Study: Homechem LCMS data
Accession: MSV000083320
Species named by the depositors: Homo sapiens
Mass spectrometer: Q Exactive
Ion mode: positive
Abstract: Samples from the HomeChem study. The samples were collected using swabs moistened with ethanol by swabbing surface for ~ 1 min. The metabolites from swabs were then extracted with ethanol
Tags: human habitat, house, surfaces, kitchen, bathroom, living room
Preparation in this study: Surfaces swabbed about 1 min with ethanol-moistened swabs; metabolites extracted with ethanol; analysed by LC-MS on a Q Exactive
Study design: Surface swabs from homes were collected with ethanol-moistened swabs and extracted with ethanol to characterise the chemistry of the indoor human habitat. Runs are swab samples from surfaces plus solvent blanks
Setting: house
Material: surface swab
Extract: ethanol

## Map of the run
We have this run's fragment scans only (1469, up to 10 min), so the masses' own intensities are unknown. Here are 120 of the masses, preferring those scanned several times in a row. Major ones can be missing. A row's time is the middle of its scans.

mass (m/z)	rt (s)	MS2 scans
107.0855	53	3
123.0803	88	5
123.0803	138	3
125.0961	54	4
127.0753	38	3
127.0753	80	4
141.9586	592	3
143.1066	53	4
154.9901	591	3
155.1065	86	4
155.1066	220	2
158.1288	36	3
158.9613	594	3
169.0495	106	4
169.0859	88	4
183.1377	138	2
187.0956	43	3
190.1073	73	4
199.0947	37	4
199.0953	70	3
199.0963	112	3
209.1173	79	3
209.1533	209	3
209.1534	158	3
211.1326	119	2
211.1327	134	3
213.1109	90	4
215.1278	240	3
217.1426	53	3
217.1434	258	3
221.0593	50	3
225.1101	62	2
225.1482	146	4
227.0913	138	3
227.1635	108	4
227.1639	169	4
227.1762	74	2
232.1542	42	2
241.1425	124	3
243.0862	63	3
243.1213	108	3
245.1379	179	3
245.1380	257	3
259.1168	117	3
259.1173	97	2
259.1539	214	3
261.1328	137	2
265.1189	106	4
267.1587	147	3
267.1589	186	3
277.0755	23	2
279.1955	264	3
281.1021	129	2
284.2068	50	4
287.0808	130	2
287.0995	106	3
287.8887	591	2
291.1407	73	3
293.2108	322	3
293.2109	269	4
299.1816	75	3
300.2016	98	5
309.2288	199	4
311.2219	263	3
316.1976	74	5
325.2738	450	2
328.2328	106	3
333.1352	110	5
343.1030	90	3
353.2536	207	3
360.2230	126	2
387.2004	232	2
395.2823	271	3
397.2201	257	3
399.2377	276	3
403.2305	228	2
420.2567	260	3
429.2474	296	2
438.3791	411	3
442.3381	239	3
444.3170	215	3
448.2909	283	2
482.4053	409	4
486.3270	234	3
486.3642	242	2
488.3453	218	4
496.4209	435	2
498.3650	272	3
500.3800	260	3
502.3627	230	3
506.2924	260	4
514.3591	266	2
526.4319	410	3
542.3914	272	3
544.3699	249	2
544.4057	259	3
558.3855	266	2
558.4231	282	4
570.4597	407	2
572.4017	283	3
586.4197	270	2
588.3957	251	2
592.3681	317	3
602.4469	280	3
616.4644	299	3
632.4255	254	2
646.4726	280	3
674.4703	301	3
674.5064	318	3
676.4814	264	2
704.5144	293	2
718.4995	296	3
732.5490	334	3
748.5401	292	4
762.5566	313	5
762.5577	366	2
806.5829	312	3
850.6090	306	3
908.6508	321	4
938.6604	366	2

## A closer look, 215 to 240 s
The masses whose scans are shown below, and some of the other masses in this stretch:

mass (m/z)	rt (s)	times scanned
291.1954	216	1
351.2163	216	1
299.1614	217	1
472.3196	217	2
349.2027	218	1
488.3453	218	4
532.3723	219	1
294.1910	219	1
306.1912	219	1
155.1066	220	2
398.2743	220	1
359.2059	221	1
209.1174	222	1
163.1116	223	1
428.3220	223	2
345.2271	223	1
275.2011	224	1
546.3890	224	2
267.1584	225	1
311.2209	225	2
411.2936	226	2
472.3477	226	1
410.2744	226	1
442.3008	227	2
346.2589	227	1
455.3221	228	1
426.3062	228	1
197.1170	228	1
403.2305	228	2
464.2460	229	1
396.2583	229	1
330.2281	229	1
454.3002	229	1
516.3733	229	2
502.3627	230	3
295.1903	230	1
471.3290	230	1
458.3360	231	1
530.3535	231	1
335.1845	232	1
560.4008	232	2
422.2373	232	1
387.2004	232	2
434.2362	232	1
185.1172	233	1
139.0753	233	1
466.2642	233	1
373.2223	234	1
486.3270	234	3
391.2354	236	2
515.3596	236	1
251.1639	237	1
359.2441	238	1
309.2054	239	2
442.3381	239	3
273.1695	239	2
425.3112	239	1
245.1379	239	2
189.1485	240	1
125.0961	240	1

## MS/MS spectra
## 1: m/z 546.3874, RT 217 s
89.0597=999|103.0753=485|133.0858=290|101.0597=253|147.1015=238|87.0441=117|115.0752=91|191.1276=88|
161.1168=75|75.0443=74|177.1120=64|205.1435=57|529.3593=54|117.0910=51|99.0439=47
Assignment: Tentative composition C25H56NO11+.
Possible structures for C25H52O11 [M+NH4]+ (probability): CCCCOCCOCCOCCOCCOCCOCCOCCOCCOCCOCCOC (0.24) | none of these (0.76)
Peak formulas, by exact mass: 529.3593 = C25H53O11+ (loss of NH3) | 205.1435 = C10H21O4+ | 191.1276 = C9H19O4+ | 177.1120 = C8H17O4+ | 161.1168 = C8H17O3+ | 147.1015 = C7H15O3+ | 133.0858 = C6H13O3+ | 117.0910 = C6H13O2+ | 115.0752 = C6H11O2+ | 103.0753 = C5H11O2+ | 101.0597 = C5H9O2+ | 99.0439 = C5H7O2+ | 89.0597 = C4H9O2+ | 87.0441 = C4H7O2+ | 75.0443 = C3H7O2+

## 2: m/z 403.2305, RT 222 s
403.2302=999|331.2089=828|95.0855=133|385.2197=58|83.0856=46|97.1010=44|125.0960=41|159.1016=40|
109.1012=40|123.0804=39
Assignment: Ion C18H36NaO8+, likely [M+Na]+ of C18H36O8; structure open. This ion alone may not settle the call.
Peak formulas, by exact mass: 403.2302 = precursor | 385.2197 = C18H34NaO7+ (loss of H2O) | 331.2089 = C15H32NaO6+ (loss of C3H4O2) | 159.1016 = C8H15O3+ | 125.0960 = C8H13O+ | 123.0804 = C8H11O+ | 109.1012 = C8H13+ | 97.1010 = C7H13+ | 95.0855 = C7H11+ | 83.0856 = C6H11+

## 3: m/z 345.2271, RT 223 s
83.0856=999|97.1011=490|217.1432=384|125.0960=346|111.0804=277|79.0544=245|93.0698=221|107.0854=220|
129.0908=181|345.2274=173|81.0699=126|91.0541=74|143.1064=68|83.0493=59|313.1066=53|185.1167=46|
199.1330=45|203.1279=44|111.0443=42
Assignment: Tentative composition C18H33O6+.
Peak formulas, by exact mass: 345.2274 = precursor | 217.1432 = C11H21O4+ | 203.1279 = C10H19O4+ | 199.1330 = C11H19O3+ | 185.1167 = C10H17O3+ | 143.1064 = C8H15O2+ | 129.0908 = C7H13O2+ | 125.0960 = C8H13O+ | 111.0804 = C7H11O+ | 111.0443 = C6H7O2+ | 107.0854 = C8H11+ | 97.1011 = C7H13+ | 93.0698 = C7H9+ | 91.0541 = C7H7+ | 83.0856 = C6H11+ | 83.0493 = C5H7O+ | 81.0699 = C6H9+ | 79.0544 = C6H7+

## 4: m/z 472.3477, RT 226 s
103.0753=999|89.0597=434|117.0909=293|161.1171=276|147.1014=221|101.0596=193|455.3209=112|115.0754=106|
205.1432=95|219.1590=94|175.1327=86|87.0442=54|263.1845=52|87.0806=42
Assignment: Ion C22H50NO9+, likely [M+NH4]+ of C22H46O9; structure open. Likely class: Organooxygen compounds.
Peak formulas, by exact mass: 455.3209 = C22H47O9+ (loss of NH3) | 219.1590 = C11H23O4+ | 205.1432 = C10H21O4+ | 175.1327 = C9H19O3+ | 161.1171 = C8H17O3+ | 147.1014 = C7H15O3+ | 117.0909 = C6H13O2+ | 115.0754 = C6H11O2+ | 103.0753 = C5H11O2+ | 101.0596 = C5H9O2+ | 89.0597 = C4H9O2+ | 87.0806 = C5H11O+ | 87.0442 = C4H7O2+

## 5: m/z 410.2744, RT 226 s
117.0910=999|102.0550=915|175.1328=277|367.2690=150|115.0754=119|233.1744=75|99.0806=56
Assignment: Ion C19H40NO8+, likely [M+H]+ of C19H39NO8; structure open. Likely class: Carboxylic acids and derivatives.
Possible structures for C19H39NO8 [M+H]+ (probability): CC(CO)OCC(C)OCC(C)OCC(C)OCC(C)OCC(C)OC(N)=O (in silico) (0.10) | CC(O)COC(C)COC(C)COC(C)COC(C)COC(C)COC(N)=O (in silico) (0.04) | none of these (0.86)
Peak formulas, by exact mass: 367.2690 = C18H39O7+ (loss of HNCO) | 233.1744 = C12H25O4+ | 175.1328 = C9H19O3+ | 117.0910 = C6H13O2+ | 115.0754 = C6H11O2+ | 102.0550 = C4H8NO2+ | 99.0806 = C6H11O+

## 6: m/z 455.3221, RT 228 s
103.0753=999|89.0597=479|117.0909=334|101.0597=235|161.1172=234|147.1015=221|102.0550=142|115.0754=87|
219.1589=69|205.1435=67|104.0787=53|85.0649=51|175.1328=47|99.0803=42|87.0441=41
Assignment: Elutes with scan 4, and together they fit one molecule, C22H46O9, as [M+NH4]+ there and [M+H]+ here. So this ion is probably C22H47O9+.
Possible structures for C22H46O9 [M+H]+ (probability): OCCCOCCCOCCCOCCCOCCCOCCCOCCOCCO (in silico) (0.06) | CC(CO)OCC(C)OCC(C)OCC(C)OCC(C)OCC(C)OCCOCCO (in silico) (0.05) | none of these (0.89)
Peak formulas, by exact mass: 219.1589 = C11H23O4+ | 205.1435 = C10H21O4+ | 175.1328 = C9H19O3+ | 161.1172 = C8H17O3+ | 147.1015 = C7H15O3+ | 117.0909 = C6H13O2+ | 115.0754 = C6H11O2+ | 103.0753 = C5H11O2+ | 101.0597 = C5H9O2+ | 99.0803 = C6H11O+ | 89.0597 = C4H9O2+ | 87.0441 = C4H7O2+ | 85.0649 = C5H9O+

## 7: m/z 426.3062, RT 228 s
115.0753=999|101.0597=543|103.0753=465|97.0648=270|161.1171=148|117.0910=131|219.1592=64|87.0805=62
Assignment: Ion C20H44NO8+, likely [M+NH4]+ of C20H40O8; structure open.
Peak formulas, by exact mass: 219.1592 = C11H23O4+ | 161.1171 = C8H17O3+ | 117.0910 = C6H13O2+ | 115.0753 = C6H11O2+ | 103.0753 = C5H11O2+ | 101.0597 = C5H9O2+ | 97.0648 = C6H9O+ | 87.0805 = C5H11O+

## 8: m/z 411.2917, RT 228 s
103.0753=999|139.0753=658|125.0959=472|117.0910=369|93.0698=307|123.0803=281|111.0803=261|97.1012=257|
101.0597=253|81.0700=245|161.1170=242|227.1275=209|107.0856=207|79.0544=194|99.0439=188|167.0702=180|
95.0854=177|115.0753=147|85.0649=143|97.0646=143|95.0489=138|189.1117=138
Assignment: Fragments with one fitting formula: 161.1170 C8H17O3+, 125.0959 C8H13O+, 123.0803 C8H11O+, 117.0910 C6H13O2+, 115.0753 C6H11O2+, 111.0803 C7H11O+, 107.0856 C8H11+, 103.0753 C5H11O2+, 101.0597 C5H9O2+, 99.0439 C5H7O2+, 97.1012 C7H13+, 97.0646 C6H9O+, 95.0854 C7H11+, 95.0489 C6H7O+, 93.0698 C7H9+, 85.0649 C5H9O+, 81.0700 C6H9+, 79.0544 C6H7+. Tentative formulas, best first: C24H43O3S+, score 0.20. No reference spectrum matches.

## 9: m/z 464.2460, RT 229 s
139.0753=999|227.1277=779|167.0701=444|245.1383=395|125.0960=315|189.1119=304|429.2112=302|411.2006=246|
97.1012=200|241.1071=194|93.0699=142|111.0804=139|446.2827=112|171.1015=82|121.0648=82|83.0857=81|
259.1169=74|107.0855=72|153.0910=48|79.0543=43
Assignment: Tentative composition C21H38NO10+.
Peak formulas, by exact mass: 429.2112 = C21H33O9+ (loss of H2O + NH3) | 411.2006 = C21H31O8+ (loss of 2 H2O + NH3) | 259.1169 = C12H19O6+ | 245.1383 = C12H21O5+ | 241.1071 = C12H17O5+ | 227.1277 = C12H19O4+ | 189.1119 = C9H17O4+ | 171.1015 = C9H15O3+ | 167.0701 = C9H11O3+ | 153.0910 = C9H13O2+ | 139.0753 = C8H11O2+ | 125.0960 = C8H13O+ | 121.0648 = C8H9O+ | 111.0804 = C7H11O+ | 107.0855 = C8H11+ | 97.1012 = C7H13+ | 93.0699 = C7H9+ | 83.0857 = C6H11+ | 79.0543 = C6H7+

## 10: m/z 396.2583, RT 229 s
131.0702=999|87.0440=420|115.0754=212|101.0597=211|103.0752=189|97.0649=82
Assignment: Tentative composition C18H38NO8+.
Peak formulas, by exact mass: 131.0702 = C6H11O3+ | 115.0754 = C6H11O2+ | 103.0752 = C5H11O2+ | 101.0597 = C5H9O2+ | 97.0649 = C6H9O+ | 87.0440 = C4H7O2+

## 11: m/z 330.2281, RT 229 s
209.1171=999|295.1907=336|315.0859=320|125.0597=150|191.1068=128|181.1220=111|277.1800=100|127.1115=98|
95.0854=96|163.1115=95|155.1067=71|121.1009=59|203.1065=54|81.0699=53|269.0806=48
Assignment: Ion C17H32NO5+, likely [M+NH4]+ of C17H28O5; structure open. Some main peaks are unassigned, so the spectrum may be mixed.

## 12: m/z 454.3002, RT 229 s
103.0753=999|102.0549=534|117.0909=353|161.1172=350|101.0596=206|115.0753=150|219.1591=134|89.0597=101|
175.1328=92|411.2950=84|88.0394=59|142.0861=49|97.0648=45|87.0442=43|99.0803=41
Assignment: Tentative composition C21H44NO9+.
Peak formulas, by exact mass: 411.2950 = C20H43O8+ (loss of HNCO) | 219.1591 = C11H23O4+ | 175.1328 = C9H19O3+ | 161.1172 = C8H17O3+ | 142.0861 = C7H12NO2+ | 117.0909 = C6H13O2+ | 115.0753 = C6H11O2+ | 103.0753 = C5H11O2+ | 102.0549 = C4H8NO2+ | 101.0596 = C5H9O2+ | 99.0803 = C6H11O+ | 97.0648 = C6H9O+ | 89.0597 = C4H9O2+ | 88.0394 = C3H6NO2+ | 87.0442 = C4H7O2+

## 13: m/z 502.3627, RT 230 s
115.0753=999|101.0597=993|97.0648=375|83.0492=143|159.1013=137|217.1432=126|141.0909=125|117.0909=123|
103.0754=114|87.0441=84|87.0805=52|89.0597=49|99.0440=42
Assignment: Fragments with one fitting formula: 159.1013 C8H15O3+, 141.0909 C8H13O2+, 117.0909 C6H13O2+, 115.0753 C6H11O2+, 103.0754 C5H11O2+, 101.0597 C5H9O2+, 97.0648 C6H9O+, 87.0805 C5H11O+, 87.0441 C4H7O2+, 83.0492 C5H7O+. Tentative formulas, best first: C29H48N3O4+, score 0.14. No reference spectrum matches.

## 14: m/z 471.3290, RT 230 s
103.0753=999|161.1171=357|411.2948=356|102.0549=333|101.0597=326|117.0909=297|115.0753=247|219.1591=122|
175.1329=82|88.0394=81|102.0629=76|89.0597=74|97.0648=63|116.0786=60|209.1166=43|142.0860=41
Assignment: Fragments with one fitting formula: 161.1171 C8H17O3+, 117.0909 C6H13O2+, 115.0753 C6H11O2+, 103.0753 C5H11O2+, 102.0549 C4H8NO2+, 101.0597 C5H9O2+, 97.0648 C6H9O+, 89.0597 C4H9O2+, 88.0394 C3H6NO2+. Formula: undetermined. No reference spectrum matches.

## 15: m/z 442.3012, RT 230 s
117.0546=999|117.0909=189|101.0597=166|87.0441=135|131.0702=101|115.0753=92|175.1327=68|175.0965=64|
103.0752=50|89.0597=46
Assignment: Ion C20H44NO9+, likely [M+NH4]+ of C20H40O9; structure open.
Peak formulas, by exact mass: 175.1327 = C9H19O3+ | 175.0965 = C8H15O4+ | 131.0702 = C6H11O3+ | 117.0909 = C6H13O2+ | 117.0546 = C5H9O3+ | 115.0753 = C6H11O2+ | 103.0752 = C5H11O2+ | 101.0597 = C5H9O2+ | 89.0597 = C4H9O2+ | 87.0441 = C4H7O2+

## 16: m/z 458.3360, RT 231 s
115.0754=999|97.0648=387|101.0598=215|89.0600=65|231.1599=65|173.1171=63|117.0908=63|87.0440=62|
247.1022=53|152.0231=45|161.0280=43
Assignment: Fragments with one fitting formula: 173.1171 C9H17O3+, 117.0908 C6H13O2+, 115.0754 C6H11O2+, 101.0598 C5H9O2+, 97.0648 C6H9O+, 89.0600 C4H9O2+, 87.0440 C4H7O2+. Formula: undetermined. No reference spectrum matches.

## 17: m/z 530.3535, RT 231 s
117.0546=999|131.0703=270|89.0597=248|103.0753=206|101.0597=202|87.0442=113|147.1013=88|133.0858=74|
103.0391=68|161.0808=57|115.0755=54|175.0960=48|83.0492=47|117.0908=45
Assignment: Ion C24H52NO11+, likely [M+NH4]+ of C24H48O11; structure open. Likely class: Carboxylic acids and derivatives.
Possible structures for C24H48O11 [M+NH4]+ (probability): COCCOCCOCCOCCOCCOCCOCCOCCOCCC(=O)OC(C)(C)C (0.09) | CCCCOCCOCCOCCOCCOCCOCCOCCOCCOCCC(=O)OC (0.05) | none of these (0.86)
Peak formulas, by exact mass: 175.0960 = C8H15O4+ | 161.0808 = C7H13O4+ | 147.1013 = C7H15O3+ | 133.0858 = C6H13O3+ | 131.0703 = C6H11O3+ | 117.0908 = C6H13O2+ | 117.0546 = C5H9O3+ | 115.0755 = C6H11O2+ | 103.0753 = C5H11O2+ | 103.0391 = C4H7O3+ | 101.0597 = C5H9O2+ | 89.0597 = C4H9O2+ | 87.0442 = C4H7O2+ | 83.0492 = C5H7O+

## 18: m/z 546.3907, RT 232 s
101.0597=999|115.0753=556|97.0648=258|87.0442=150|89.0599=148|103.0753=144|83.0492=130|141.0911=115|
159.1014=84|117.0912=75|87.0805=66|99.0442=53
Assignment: Tentative formulas, best first: C29H57NO6P+, score 0.54. The first would be C29H56NO6P as [M+H]+. Assuming C29H57NO6P+: assigned ions: 159.1014 C8H15O3+, 141.0911 C8H13O2+, 117.0912 C6H13O2+, 115.0753 C6H11O2+, 103.0753 C5H11O2+, 101.0597 C5H9O2+, 99.0442 C5H7O2+, 97.0648 C6H9O+, 87.0805 C5H11O+, 87.0442 C4H7O2+, 83.0492 C5H7O+. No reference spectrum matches.

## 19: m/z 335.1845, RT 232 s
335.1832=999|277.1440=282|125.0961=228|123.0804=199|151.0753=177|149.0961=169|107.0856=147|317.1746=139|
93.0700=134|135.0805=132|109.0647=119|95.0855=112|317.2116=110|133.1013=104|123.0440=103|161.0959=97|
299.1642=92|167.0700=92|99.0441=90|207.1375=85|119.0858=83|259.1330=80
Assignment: Appears at about the same time as scan 11, and the two masses fit one molecule, C17H28O5, as [M+NH4]+ there and [M+Na]+ here. The ion is then C17H28NaO5+.
Peak formulas, by exact mass: 335.1832 = precursor | 207.1375 = C13H19O2+ | 167.0700 = C9H11O3+ | 161.0959 = C11H13O+ | 151.0753 = C9H11O2+ | 149.0961 = C10H13O+ | 135.0805 = C9H11O+ | 133.1013 = C10H13+ | 125.0961 = C8H13O+ | 123.0804 = C8H11O+ | 123.0440 = C7H7O2+ | 119.0858 = C9H11+ | 109.0647 = C7H9O+ | 107.0856 = C8H11+ | 99.0441 = C5H7O2+ | 95.0855 = C7H11+ | 93.0700 = C7H9+

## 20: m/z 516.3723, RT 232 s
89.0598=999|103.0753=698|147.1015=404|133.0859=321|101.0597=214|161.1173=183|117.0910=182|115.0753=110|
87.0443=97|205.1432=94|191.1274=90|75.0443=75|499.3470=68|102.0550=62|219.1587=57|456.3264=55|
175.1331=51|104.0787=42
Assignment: Ion C24H54NO10+, likely [M+NH4]+ of C24H50O10; structure open.
Peak formulas, by exact mass: 499.3470 = C24H51O10+ (loss of NH3) | 219.1587 = C11H23O4+ | 205.1432 = C10H21O4+ | 191.1274 = C9H19O4+ | 175.1331 = C9H19O3+ | 161.1173 = C8H17O3+ | 147.1015 = C7H15O3+ | 133.0859 = C6H13O3+ | 117.0910 = C6H13O2+ | 115.0753 = C6H11O2+ | 103.0753 = C5H11O2+ | 101.0597 = C5H9O2+ | 89.0598 = C4H9O2+ | 87.0443 = C4H7O2+ | 75.0443 = C3H7O2+

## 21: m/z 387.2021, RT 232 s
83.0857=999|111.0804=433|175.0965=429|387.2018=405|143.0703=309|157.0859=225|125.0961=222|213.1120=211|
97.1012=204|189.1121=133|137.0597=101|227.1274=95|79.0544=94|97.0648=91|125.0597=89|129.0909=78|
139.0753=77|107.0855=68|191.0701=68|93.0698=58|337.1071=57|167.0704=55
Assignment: Tentative composition C19H31O8+.
Peak formulas, by exact mass: 387.2018 = precursor | 227.1274 = C12H19O4+ | 213.1120 = C11H17O4+ | 191.0701 = C11H11O3+ | 189.1121 = C9H17O4+ | 175.0965 = C8H15O4+ | 167.0704 = C9H11O3+ | 157.0859 = C8H13O3+ | 143.0703 = C7H11O3+ | 139.0753 = C8H11O2+ | 137.0597 = C8H9O2+ | 129.0909 = C7H13O2+ | 125.0961 = C8H13O+ | 125.0597 = C7H9O2+ | 111.0804 = C7H11O+ | 107.0855 = C8H11+ | 97.1012 = C7H13+ | 97.0648 = C6H9O+ | 93.0698 = C7H9+ | 83.0857 = C6H11+ | 79.0544 = C6H7+

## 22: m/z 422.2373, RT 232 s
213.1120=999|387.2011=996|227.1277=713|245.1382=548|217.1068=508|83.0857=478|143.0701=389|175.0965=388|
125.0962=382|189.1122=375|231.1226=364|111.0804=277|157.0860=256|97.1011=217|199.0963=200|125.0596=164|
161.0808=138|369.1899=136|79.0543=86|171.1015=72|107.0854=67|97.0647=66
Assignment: Tentative composition C19H36NO9+.
Peak formulas, by exact mass: 387.2011 = C19H31O8+ (loss of H2O + NH3) | 369.1899 = C19H29O7+ (loss of 2 H2O + NH3) | 245.1382 = C12H21O5+ | 231.1226 = C11H19O5+ | 227.1277 = C12H19O4+ | 217.1068 = C10H17O5+ | 213.1120 = C11H17O4+ | 199.0963 = C10H15O4+ | 189.1122 = C9H17O4+ | 175.0965 = C8H15O4+ | 171.1015 = C9H15O3+ | 161.0808 = C7H13O4+ | 157.0860 = C8H13O3+ | 143.0701 = C7H11O3+ | 125.0962 = C8H13O+ | 125.0596 = C7H9O2+ | 111.0804 = C7H11O+ | 107.0854 = C8H11+ | 97.1011 = C7H13+ | 97.0647 = C6H9O+ | 83.0857 = C6H11+ | 79.0543 = C6H7+

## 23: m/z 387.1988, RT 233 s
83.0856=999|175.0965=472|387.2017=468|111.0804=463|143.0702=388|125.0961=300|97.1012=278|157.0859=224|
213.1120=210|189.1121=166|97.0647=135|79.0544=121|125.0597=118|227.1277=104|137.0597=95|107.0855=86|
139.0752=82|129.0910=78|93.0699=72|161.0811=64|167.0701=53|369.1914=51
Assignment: Tentative composition C19H31O8+.
Peak formulas, by exact mass: 387.2017 = precursor | 369.1914 = C19H29O7+ (loss of H2O) | 227.1277 = C12H19O4+ | 213.1120 = C11H17O4+ | 189.1121 = C9H17O4+ | 175.0965 = C8H15O4+ | 167.0701 = C9H11O3+ | 161.0811 = C7H13O4+ | 157.0859 = C8H13O3+ | 143.0702 = C7H11O3+ | 139.0752 = C8H11O2+ | 137.0597 = C8H9O2+ | 129.0910 = C7H13O2+ | 125.0961 = C8H13O+ | 125.0597 = C7H9O2+ | 111.0804 = C7H11O+ | 107.0855 = C8H11+ | 97.1012 = C7H13+ | 97.0647 = C6H9O+ | 93.0699 = C7H9+ | 83.0856 = C6H11+ | 79.0544 = C6H7+

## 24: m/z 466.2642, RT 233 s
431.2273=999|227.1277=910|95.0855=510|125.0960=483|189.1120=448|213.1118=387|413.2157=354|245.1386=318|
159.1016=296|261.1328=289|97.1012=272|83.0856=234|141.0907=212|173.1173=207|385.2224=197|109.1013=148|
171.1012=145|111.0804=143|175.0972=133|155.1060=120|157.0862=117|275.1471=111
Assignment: Tentative composition C21H40NO10+.
Peak formulas, by exact mass: 431.2273 = C21H35O9+ (loss of H2O + NH3) | 413.2157 = C21H33O8+ (loss of 2 H2O + NH3) | 385.2224 = C20H33O7+ | 261.1328 = C12H21O6+ | 245.1386 = C12H21O5+ | 227.1277 = C12H19O4+ | 213.1118 = C11H17O4+ | 189.1120 = C9H17O4+ | 175.0972 = C8H15O4+ | 173.1173 = C9H17O3+ | 171.1012 = C9H15O3+ | 159.1016 = C8H15O3+ | 157.0862 = C8H13O3+ | 155.1060 = C9H15O2+ | 141.0907 = C8H13O2+ | 125.0960 = C8H13O+ | 111.0804 = C7H11O+ | 109.1013 = C8H13+ | 97.1012 = C7H13+ | 95.0855 = C7H11+ | 83.0856 = C6H11+

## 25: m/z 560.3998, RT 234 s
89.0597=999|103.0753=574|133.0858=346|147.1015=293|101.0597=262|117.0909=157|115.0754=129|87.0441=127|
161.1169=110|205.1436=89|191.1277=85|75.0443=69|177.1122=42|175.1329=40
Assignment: Ion C26H58NO11+, likely [M+NH4]+ of C26H54O11; structure open. Likely class: Organooxygen compounds.
Peak formulas, by exact mass: 205.1436 = C10H21O4+ | 191.1277 = C9H19O4+ | 177.1122 = C8H17O4+ | 175.1329 = C9H19O3+ | 161.1169 = C8H17O3+ | 147.1015 = C7H15O3+ | 133.0858 = C6H13O3+ | 117.0909 = C6H13O2+ | 115.0754 = C6H11O2+ | 103.0753 = C5H11O2+ | 101.0597 = C5H9O2+ | 89.0597 = C4H9O2+ | 87.0441 = C4H7O2+ | 75.0443 = C3H7O2+

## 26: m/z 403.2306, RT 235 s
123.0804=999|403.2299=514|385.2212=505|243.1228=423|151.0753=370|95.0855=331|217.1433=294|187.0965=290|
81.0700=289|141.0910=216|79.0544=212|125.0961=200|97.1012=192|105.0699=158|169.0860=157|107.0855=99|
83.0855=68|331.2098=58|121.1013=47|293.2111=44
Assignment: Precursor loses H2O to 385.2212. Fragments with one fitting formula: 141.0910 C8H13O2+, 125.0961 C8H13O+, 123.0804 C8H11O+, 107.0855 C8H11+, 105.0699 C8H9+, 97.1012 C7H13+, 95.0855 C7H11+, 83.0855 C6H11+, 81.0700 C6H9+, 79.0544 C6H7+. Formula: undetermined. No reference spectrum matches.

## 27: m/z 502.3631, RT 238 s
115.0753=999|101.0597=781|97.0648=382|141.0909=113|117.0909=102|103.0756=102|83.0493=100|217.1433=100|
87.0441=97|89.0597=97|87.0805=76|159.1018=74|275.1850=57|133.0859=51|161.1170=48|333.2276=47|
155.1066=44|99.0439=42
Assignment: Fragments with one fitting formula: 159.1018 C8H15O3+, 141.0909 C8H13O2+, 133.0859 C6H13O3+, 117.0909 C6H13O2+, 115.0753 C6H11O2+, 103.0756 C5H11O2+, 101.0597 C5H9O2+, 97.0648 C6H9O+, 89.0597 C4H9O2+, 87.0805 C5H11O+, 87.0441 C4H7O2+, 83.0493 C5H7O+. Tentative formulas, best first: C29H48N3O4+, score 0.48. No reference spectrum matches.

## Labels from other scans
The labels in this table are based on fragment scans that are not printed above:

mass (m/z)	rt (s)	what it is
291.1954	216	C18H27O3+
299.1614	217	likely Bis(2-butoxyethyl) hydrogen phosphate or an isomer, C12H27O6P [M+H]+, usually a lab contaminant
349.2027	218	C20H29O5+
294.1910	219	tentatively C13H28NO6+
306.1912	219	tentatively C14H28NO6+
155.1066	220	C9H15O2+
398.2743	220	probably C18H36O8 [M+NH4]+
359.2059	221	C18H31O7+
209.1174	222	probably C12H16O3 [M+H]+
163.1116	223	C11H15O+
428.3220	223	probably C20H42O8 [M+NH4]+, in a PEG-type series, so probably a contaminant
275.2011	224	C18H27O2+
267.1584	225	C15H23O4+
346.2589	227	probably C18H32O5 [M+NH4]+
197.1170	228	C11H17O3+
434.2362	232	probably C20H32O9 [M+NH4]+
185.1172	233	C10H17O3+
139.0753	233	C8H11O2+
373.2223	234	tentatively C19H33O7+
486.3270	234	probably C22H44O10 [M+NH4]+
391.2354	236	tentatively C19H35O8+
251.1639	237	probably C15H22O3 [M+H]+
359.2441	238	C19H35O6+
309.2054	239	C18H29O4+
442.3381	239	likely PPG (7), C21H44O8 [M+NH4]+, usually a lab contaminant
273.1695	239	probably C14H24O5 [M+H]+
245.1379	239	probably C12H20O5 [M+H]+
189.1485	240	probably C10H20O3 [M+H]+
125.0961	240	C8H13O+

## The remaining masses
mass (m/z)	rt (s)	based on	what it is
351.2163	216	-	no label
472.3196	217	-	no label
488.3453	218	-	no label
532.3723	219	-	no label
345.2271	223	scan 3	tentatively C18H33O6+
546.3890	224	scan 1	tentatively C25H56NO11+
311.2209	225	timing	probably [M+H-H2O]+ of the molecule that gives 346.2589 (C18H32O5)
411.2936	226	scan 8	no label
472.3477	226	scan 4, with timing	probably [M+NH4]+ of the molecule that gives 455.3221 (C22H46O9)
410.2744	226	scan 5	probably C19H39NO8 [M+H]+
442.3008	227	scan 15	probably C20H40O9 [M+NH4]+
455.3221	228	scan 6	probably C22H46O9 [M+H]+
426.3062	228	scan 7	probably C20H40O8 [M+NH4]+
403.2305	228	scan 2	probably C18H36O8 [M+Na]+
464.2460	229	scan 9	tentatively C21H38NO10+
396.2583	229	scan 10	tentatively C18H38NO8+
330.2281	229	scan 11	probably C17H28O5 [M+NH4]+ (the spectrum may be mixed)
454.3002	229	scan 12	tentatively C21H44NO9+
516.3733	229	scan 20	probably C24H50O10 [M+NH4]+, in a PEG-type series, so probably a contaminant
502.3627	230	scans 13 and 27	no label
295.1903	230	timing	probably [M+H-H2O]+ of the molecule that gives 330.2281 (C17H28O5)
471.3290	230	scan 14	no label
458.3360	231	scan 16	no label
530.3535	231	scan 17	probably C24H48O11 [M+NH4]+
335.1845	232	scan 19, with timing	probably [M+Na]+ of the molecule that gives 330.2281 (C17H28O5)
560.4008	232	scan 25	probably C26H54O11 [M+NH4]+, in a PEG-type series, so probably a contaminant
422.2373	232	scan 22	tentatively C19H36NO9+
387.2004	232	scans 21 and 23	tentatively C19H31O8+
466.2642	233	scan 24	tentatively C21H40NO10+
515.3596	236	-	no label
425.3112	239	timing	probably [M+H]+ of the molecule that gives 442.3381 (likely PPG (7)), usually a lab contaminant

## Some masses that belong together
- At 227 s, 2 masses probably come from one molecule, C18H32O5: 346.2589 [M+NH4]+ and 311.2209 [M+H-H2O]+.
- At 228 s, 2 masses probably come from one molecule, C22H46O9: 455.3221 [M+H]+ and 472.3477 [M+NH4]+.
- At 229 s, 3 masses probably come from one molecule, C17H28O5: 330.2281 [M+NH4]+, 335.1845 [M+Na]+ and 295.1903 [M+H-H2O]+.
- At 239 s, 2 masses probably come from one molecule, likely PPG (7) (C21H44O8), usually a lab contaminant: 442.3381 [M+NH4]+ and 425.3112 [M+H]+.